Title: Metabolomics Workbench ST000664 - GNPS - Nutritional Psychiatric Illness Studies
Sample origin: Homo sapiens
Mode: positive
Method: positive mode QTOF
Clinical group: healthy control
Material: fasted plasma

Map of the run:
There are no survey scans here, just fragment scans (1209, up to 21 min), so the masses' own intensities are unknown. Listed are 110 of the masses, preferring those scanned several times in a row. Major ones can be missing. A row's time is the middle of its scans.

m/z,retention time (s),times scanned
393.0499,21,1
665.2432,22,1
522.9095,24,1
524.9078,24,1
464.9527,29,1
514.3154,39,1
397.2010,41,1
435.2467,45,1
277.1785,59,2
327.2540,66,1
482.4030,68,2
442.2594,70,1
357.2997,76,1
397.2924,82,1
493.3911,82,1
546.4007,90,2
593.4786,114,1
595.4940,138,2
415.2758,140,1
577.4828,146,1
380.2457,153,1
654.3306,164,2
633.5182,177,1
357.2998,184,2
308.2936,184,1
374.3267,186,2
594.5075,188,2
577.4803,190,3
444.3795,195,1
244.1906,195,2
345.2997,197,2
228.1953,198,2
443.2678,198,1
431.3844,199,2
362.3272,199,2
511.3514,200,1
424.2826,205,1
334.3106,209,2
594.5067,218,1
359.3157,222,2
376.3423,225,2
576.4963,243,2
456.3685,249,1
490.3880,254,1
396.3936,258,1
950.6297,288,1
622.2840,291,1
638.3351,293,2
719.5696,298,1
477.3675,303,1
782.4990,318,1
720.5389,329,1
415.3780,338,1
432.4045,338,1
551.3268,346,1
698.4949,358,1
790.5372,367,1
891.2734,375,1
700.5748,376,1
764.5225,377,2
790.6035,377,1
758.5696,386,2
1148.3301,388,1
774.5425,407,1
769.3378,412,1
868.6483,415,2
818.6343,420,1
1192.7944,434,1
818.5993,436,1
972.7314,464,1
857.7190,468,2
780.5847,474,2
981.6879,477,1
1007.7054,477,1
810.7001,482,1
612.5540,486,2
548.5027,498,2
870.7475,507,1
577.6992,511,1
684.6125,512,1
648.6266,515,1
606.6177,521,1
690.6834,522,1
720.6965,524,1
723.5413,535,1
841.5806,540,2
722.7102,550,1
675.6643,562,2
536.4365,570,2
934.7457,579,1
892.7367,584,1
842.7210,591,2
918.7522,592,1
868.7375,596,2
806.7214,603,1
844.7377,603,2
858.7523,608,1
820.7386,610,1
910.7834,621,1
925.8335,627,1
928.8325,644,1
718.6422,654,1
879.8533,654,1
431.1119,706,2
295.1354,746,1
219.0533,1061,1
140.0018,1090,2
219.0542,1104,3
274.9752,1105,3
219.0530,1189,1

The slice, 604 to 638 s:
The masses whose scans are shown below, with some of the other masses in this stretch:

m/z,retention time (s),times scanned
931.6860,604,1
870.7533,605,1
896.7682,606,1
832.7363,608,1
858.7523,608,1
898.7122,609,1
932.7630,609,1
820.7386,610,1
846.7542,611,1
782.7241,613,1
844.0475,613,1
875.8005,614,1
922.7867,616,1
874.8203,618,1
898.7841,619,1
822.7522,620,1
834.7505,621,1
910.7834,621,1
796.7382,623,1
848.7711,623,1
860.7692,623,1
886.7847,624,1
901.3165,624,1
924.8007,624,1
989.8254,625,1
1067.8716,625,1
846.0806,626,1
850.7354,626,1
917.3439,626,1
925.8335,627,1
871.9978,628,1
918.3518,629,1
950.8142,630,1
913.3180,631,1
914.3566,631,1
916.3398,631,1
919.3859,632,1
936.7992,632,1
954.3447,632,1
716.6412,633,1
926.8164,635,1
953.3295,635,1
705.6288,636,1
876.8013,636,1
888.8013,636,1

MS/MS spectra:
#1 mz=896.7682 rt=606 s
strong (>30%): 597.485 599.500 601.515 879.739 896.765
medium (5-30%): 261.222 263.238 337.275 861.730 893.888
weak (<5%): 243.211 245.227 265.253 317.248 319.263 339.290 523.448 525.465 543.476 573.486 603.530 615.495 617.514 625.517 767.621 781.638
Level 3: TG 54:6 | C57H98O6 | [M+NH4]+.
Peak formulas, by exact mass:
  896.765 = precursor
  879.739 = C57H99O6+
  861.730 = C57H97O5+
  625.517 = C41H69O4+
  599.500 = C39H67O4+
  597.485 = C39H65O4+
  573.486 = C37H65O4+
  337.275 = C21H37O3+
  263.238 = C18H31O+
  261.222 = C18H29O+

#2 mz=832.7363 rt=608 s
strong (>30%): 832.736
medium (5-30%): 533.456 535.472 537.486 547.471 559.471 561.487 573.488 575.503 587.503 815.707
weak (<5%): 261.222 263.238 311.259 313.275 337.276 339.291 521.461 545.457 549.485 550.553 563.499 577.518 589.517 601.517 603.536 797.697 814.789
Level 3: TG 49:3 | C52H94O6 | [M+NH4]+. Sum composition; the individual chains are not resolved.
Peak formulas, by exact mass:
  832.736 = precursor
  603.536 = C39H71O4+
  601.517 = C39H69O4+
  589.517 = C38H69O4+
  587.503 = C38H67O4+
  577.518 = C37H69O4+
  575.503 = C37H67O4+
  573.488 = C37H65O4+
  561.487 = C36H65O4+
  559.471 = C36H63O4+
  549.485 = C35H65O4+
  547.471 = C35H63O4+
  545.457 = C35H61O4+
  537.486 = C34H65O4+
  535.472 = C34H63O4+
  533.456 = C34H61O4+
  337.276 = C21H37O3+
  313.275 = C19H37O3+

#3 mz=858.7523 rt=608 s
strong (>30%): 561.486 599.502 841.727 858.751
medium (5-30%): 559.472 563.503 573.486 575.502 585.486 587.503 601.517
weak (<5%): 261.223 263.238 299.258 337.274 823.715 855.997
Lipid: TG 51:4 (C54H96O6, [M+NH4]+).
Peak formulas, by exact mass:
  858.751 = precursor
  841.727 = C54H97O6+
  823.715 = C54H95O5+
  601.517 = C39H69O4+
  599.502 = C39H67O4+
  587.503 = C38H67O4+
  585.486 = C38H65O4+
  575.502 = C37H67O4+
  573.486 = C37H65O4+
  563.503 = C36H67O4+
  561.486 = C36H65O4+
  559.472 = C36H63O4+
  263.238 = C18H31O+

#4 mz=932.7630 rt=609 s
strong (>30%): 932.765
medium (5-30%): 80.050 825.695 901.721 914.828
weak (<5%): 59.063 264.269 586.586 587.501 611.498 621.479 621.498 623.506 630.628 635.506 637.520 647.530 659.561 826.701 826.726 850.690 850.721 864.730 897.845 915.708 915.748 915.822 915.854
Tentative composition C60H102NO6+.

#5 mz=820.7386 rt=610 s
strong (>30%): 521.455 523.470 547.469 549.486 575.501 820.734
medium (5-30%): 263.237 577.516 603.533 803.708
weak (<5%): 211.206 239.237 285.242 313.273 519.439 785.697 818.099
triacylglycerol; TG 48:2; C51H94O6; [M+NH4]+. Only the total of carbons and double bonds is known.
Peak formulas, by exact mass:
  820.734 = precursor
  803.708 = C51H95O6+
  603.533 = C39H71O4+
  577.516 = C37H69O4+
  575.501 = C37H67O4+
  549.486 = C35H65O4+
  547.469 = C35H63O4+
  523.470 = C33H63O4+
  521.455 = C33H61O4+
  263.237 = C18H31O+

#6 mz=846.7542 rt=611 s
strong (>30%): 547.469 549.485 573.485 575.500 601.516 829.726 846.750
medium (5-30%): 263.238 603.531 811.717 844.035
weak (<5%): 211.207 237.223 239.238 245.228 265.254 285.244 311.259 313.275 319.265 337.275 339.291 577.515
Lipid: TG 50:3 (C53H96O6, [M+NH4]+).
Peak formulas, by exact mass:
  846.750 = precursor
  829.726 = C53H97O6+
  811.717 = C53H95O5+
  601.516 = C39H69O4+
  575.500 = C37H67O4+
  573.485 = C37H65O4+
  549.485 = C35H65O4+
  547.469 = C35H63O4+
  263.238 = C18H31O+

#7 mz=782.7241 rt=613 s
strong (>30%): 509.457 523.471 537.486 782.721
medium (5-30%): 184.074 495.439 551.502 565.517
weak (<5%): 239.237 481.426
Lipid: TG 45:0 (C48H92O6, [M+NH4]+). Only the total of carbons and double bonds is known.
Peak formulas, by exact mass:
  782.721 = precursor
  565.517 = C36H69O4+
  551.502 = C35H67O4+
  537.486 = C34H65O4+
  523.471 = C33H63O4+
  509.457 = C32H61O4+
  495.439 = C31H59O4+
  481.426 = C30H57O4+

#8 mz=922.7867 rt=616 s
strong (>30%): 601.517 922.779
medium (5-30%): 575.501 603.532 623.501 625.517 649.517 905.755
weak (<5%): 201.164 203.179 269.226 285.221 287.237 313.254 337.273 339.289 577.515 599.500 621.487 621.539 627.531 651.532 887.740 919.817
[M+NH4]+ of TG 56:7, C59H100O6 (rule-based lipid annotation).
Peak formulas, by exact mass:
  922.779 = precursor
  905.755 = C59H101O6+
  649.517 = C43H69O4+
  625.517 = C41H69O4+
  623.501 = C41H67O4+
  603.532 = C39H71O4+
  601.517 = C39H69O4+
  599.500 = C39H67O4+
  575.501 = C37H67O4+
  339.289 = C21H39O3+
  337.273 = C21H37O3+
  313.254 = C22H33O+
  287.237 = C20H31O+
  269.226 = C20H29+
  203.179 = C15H23+

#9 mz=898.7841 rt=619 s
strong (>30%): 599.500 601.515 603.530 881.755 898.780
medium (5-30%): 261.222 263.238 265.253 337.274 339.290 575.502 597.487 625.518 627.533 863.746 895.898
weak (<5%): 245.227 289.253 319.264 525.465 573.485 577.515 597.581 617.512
Level 3: TG 54:5 | C57H100O6 | [M+NH4]+. Only the total of carbons and double bonds is known.
Peak formulas, by exact mass:
  898.780 = precursor
  881.755 = C57H101O6+
  863.746 = C57H99O5+
  627.533 = C41H71O4+
  625.518 = C41H69O4+
  599.500 = C39H67O4+
  597.487 = C39H65O4+
  575.502 = C37H67O4+
  339.290 = C21H39O3+
  337.274 = C21H37O3+
  265.253 = C18H33O+
  263.238 = C18H31O+
  261.222 = C18H29O+

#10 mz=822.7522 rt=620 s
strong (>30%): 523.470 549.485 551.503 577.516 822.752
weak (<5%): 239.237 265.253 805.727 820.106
Lipid: TG 48:1 (C51H96O6, [M+NH4]+).
Peak formulas, by exact mass:
  822.752 = precursor
  805.727 = C51H97O6+
  577.516 = C37H69O4+
  551.503 = C35H67O4+
  549.485 = C35H65O4+
  523.470 = C33H63O4+

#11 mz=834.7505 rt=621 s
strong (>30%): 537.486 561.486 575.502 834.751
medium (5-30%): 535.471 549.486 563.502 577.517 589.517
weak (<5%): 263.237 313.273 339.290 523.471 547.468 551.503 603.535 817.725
triacylglycerol; TG 49:2; C52H96O6; [M+NH4]+.
Peak formulas, by exact mass:
  834.751 = precursor
  589.517 = C38H69O4+
  577.517 = C37H69O4+
  575.502 = C37H67O4+
  563.502 = C36H67O4+
  561.486 = C36H65O4+
  549.486 = C35H65O4+
  537.486 = C34H65O4+
  535.471 = C34H63O4+
  313.273 = C19H37O3+

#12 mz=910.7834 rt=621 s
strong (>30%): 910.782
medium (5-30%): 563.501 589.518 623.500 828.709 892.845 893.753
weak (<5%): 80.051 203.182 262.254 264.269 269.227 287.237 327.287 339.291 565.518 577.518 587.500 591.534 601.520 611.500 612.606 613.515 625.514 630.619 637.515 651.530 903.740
Composition C58H104NO6+; not identified further. Confidence 0.99. Class: Glycerolipids.
Peak formulas, by exact mass:
  910.782 = precursor
  828.709 = C52H94NO6+
  637.515 = C42H69O4+
  630.619 = C42H80NO2+
  623.500 = C41H67O4+
  611.500 = C40H67O4+
  601.520 = C39H69O4+
  591.534 = C38H71O4+
  589.518 = C38H69O4+
  587.500 = C38H67O4+
  577.518 = C37H69O4+
  565.518 = C36H69O4+
  563.501 = C36H67O4+
  339.291 = C21H39O3+
  287.237 = C20H31O+
  269.227 = C20H29+
  264.269 = C18H34N+
  262.254 = C18H32N+

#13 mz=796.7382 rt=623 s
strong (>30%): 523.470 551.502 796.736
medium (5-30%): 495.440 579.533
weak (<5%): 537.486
Level 3: TG 46:0 | C49H94O6 | [M+NH4]+.
Peak formulas, by exact mass:
  796.736 = precursor
  579.533 = C37H71O4+
  551.502 = C35H67O4+
  523.470 = C33H63O4+
  495.440 = C31H59O4+

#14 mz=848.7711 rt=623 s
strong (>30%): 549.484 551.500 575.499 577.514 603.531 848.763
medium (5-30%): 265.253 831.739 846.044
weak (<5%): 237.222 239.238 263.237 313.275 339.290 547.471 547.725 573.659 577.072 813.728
[M+NH4]+ of TG 50:2, C53H98O6 (rule-based lipid annotation).
Peak formulas, by exact mass:
  848.763 = precursor
  831.739 = C53H99O6+
  313.275 = C19H37O3+
  265.253 = C18H33O+
  239.238 = C16H31O+

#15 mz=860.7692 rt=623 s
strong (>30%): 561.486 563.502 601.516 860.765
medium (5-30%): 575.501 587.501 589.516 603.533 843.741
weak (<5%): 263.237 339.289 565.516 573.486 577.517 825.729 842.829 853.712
Level 3: TG 51:3 | C54H98O6 | [M+NH4]+.
Peak formulas, by exact mass:
  860.765 = precursor
  843.741 = C54H99O6+
  603.533 = C39H71O4+
  601.516 = C39H69O4+
  589.516 = C38H69O4+
  587.501 = C38H67O4+
  577.517 = C37H69O4+
  575.501 = C37H67O4+
  573.486 = C37H65O4+
  565.516 = C36H69O4+
  563.502 = C36H67O4+
  561.486 = C36H65O4+

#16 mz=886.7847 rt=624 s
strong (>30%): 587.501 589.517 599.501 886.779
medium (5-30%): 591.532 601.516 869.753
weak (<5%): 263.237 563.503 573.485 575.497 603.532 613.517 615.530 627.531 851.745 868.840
Formula only (level 4): ion C56H104NO6+; adduct uncertain.
Peak formulas, by exact mass:
  886.779 = precursor
  851.745 = C56H99O5+
  613.517 = C40H69O4+
  601.516 = C39H69O4+
  599.501 = C39H67O4+
  591.532 = C38H71O4+
  589.517 = C38H69O4+
  587.501 = C38H67O4+

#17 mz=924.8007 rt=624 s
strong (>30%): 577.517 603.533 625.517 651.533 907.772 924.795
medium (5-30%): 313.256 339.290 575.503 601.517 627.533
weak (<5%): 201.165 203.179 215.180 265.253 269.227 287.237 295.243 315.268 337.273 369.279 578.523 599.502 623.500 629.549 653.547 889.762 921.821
[M+NH4]+ of TG 56:6, C59H102O6 (rule-based lipid annotation).
Peak formulas, by exact mass:
  924.795 = precursor
  907.772 = C59H103O6+
  889.762 = C59H101O5+
  651.533 = C43H71O4+
  627.533 = C41H71O4+
  625.517 = C41H69O4+
  603.533 = C39H71O4+
  601.517 = C39H69O4+
  599.502 = C39H67O4+
  577.517 = C37H69O4+
  575.503 = C37H67O4+
  339.290 = C21H39O3+
  295.243 = C22H31+
  287.237 = C20H31O+

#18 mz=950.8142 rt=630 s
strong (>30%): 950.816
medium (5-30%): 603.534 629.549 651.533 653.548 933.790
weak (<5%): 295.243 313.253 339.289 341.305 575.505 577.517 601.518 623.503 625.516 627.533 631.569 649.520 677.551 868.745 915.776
Lipid: TG 58:7 (C61H104O6, [M+NH4]+).
Peak formulas, by exact mass:
  950.816 = precursor
  933.790 = C61H105O6+
  915.776 = C61H103O5+
  677.551 = C45H73O4+
  653.548 = C43H73O4+
  651.533 = C43H71O4+
  649.520 = C43H69O4+
  629.549 = C41H73O4+
  627.533 = C41H71O4+
  625.516 = C41H69O4+
  603.534 = C39H71O4+
  601.518 = C39H69O4+
  577.517 = C37H69O4+
  339.289 = C21H39O3+
  313.253 = C22H33O+

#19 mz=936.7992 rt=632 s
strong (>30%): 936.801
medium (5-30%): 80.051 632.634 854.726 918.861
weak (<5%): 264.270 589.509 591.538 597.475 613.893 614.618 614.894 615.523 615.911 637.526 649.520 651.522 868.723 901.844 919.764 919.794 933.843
Composition C60H106NO6+; not identified further. Confidence 1.00. Class: Glycerolipids.
Peak formulas, by exact mass:
  936.801 = precursor
  854.726 = C54H96NO6+
  649.520 = C43H69O4+
  632.634 = C42H82NO2+
  264.270 = C18H34N+

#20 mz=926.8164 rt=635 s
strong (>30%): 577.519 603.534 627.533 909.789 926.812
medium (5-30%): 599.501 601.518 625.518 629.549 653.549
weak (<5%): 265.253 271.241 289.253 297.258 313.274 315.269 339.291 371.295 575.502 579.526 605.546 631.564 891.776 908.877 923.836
Level 3: TG 56:5 | C59H104O6 | [M+NH4]+.
Peak formulas, by exact mass:
  926.812 = precursor
  909.789 = C59H105O6+
  891.776 = C59H103O5+
  653.549 = C43H73O4+
  631.564 = C41H75O4+
  629.549 = C41H73O4+
  627.533 = C41H71O4+
  625.518 = C41H69O4+
  603.534 = C39H71O4+
  601.518 = C39H69O4+
  599.501 = C39H67O4+
  577.519 = C37H69O4+
  575.502 = C37H67O4+
  339.291 = C21H39O3+
  315.269 = C22H35O+
  289.253 = C20H33O+

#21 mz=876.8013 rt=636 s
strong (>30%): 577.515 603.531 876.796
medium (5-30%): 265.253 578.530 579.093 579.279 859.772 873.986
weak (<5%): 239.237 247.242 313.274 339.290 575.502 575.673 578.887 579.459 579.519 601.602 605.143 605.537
[M+NH4]+ of TG 52:2, C55H102O6 (rule-based lipid annotation).
Peak formulas, by exact mass:
  876.796 = precursor
  859.772 = C55H103O6+
  603.531 = C39H71O4+
  579.459 = C35H63O6+
  265.253 = C18H33O+

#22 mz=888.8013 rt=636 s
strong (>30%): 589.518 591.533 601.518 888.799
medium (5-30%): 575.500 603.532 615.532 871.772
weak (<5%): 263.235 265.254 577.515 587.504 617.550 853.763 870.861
triacylglycerol; TG 53:3; C56H102O6; [M+NH4]+.
Peak formulas, by exact mass:
  888.799 = precursor
  871.772 = C56H103O6+
  615.532 = C40H71O4+
  603.532 = C39H71O4+
  601.518 = C39H69O4+
  591.533 = C38H71O4+
  589.518 = C38H69O4+
  587.504 = C38H67O4+
  575.500 = C37H67O4+

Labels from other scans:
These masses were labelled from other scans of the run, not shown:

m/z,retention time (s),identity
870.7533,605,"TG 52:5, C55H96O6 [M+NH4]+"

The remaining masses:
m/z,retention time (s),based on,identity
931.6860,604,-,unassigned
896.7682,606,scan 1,"TG 54:6, C57H98O6 [M+NH4]+"
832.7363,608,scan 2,"TG 49:3, C52H94O6 [M+NH4]+"
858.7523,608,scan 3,"TG 51:4, C54H96O6 [M+NH4]+"
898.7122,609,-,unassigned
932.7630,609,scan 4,tentatively C60H102NO6+
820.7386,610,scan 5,"TG 48:2, C51H94O6 [M+NH4]+"
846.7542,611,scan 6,"TG 50:3, C53H96O6 [M+NH4]+"
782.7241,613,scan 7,"TG 45:0, C48H92O6 [M+NH4]+"
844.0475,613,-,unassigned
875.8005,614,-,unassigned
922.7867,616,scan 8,"TG 56:7, C59H100O6 [M+NH4]+"
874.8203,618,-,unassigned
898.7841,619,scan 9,"TG 54:5, C57H100O6 [M+NH4]+"
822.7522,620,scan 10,"TG 48:1, C51H96O6 [M+NH4]+"
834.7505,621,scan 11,"TG 49:2, C52H96O6 [M+NH4]+"
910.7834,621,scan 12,C58H104NO6+
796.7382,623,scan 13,"TG 46:0, C49H94O6 [M+NH4]+"
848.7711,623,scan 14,"TG 50:2, C53H98O6 [M+NH4]+"
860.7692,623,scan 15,"TG 51:3, C54H98O6 [M+NH4]+"
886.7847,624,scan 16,C56H104NO6+
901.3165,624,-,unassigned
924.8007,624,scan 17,"TG 56:6, C59H102O6 [M+NH4]+"
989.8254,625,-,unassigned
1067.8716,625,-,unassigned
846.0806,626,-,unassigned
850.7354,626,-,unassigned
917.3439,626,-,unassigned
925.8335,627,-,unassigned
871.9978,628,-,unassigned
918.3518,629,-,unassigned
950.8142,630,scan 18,"TG 58:7, C61H104O6 [M+NH4]+"
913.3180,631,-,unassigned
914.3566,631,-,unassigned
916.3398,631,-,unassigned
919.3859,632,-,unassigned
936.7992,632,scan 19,C60H106NO6+
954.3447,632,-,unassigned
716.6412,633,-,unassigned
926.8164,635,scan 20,"TG 56:5, C59H104O6 [M+NH4]+"
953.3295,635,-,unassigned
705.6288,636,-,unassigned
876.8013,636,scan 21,"TG 52:2, C55H102O6 [M+NH4]+"
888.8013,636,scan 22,"TG 53:3, C56H102O6 [M+NH4]+"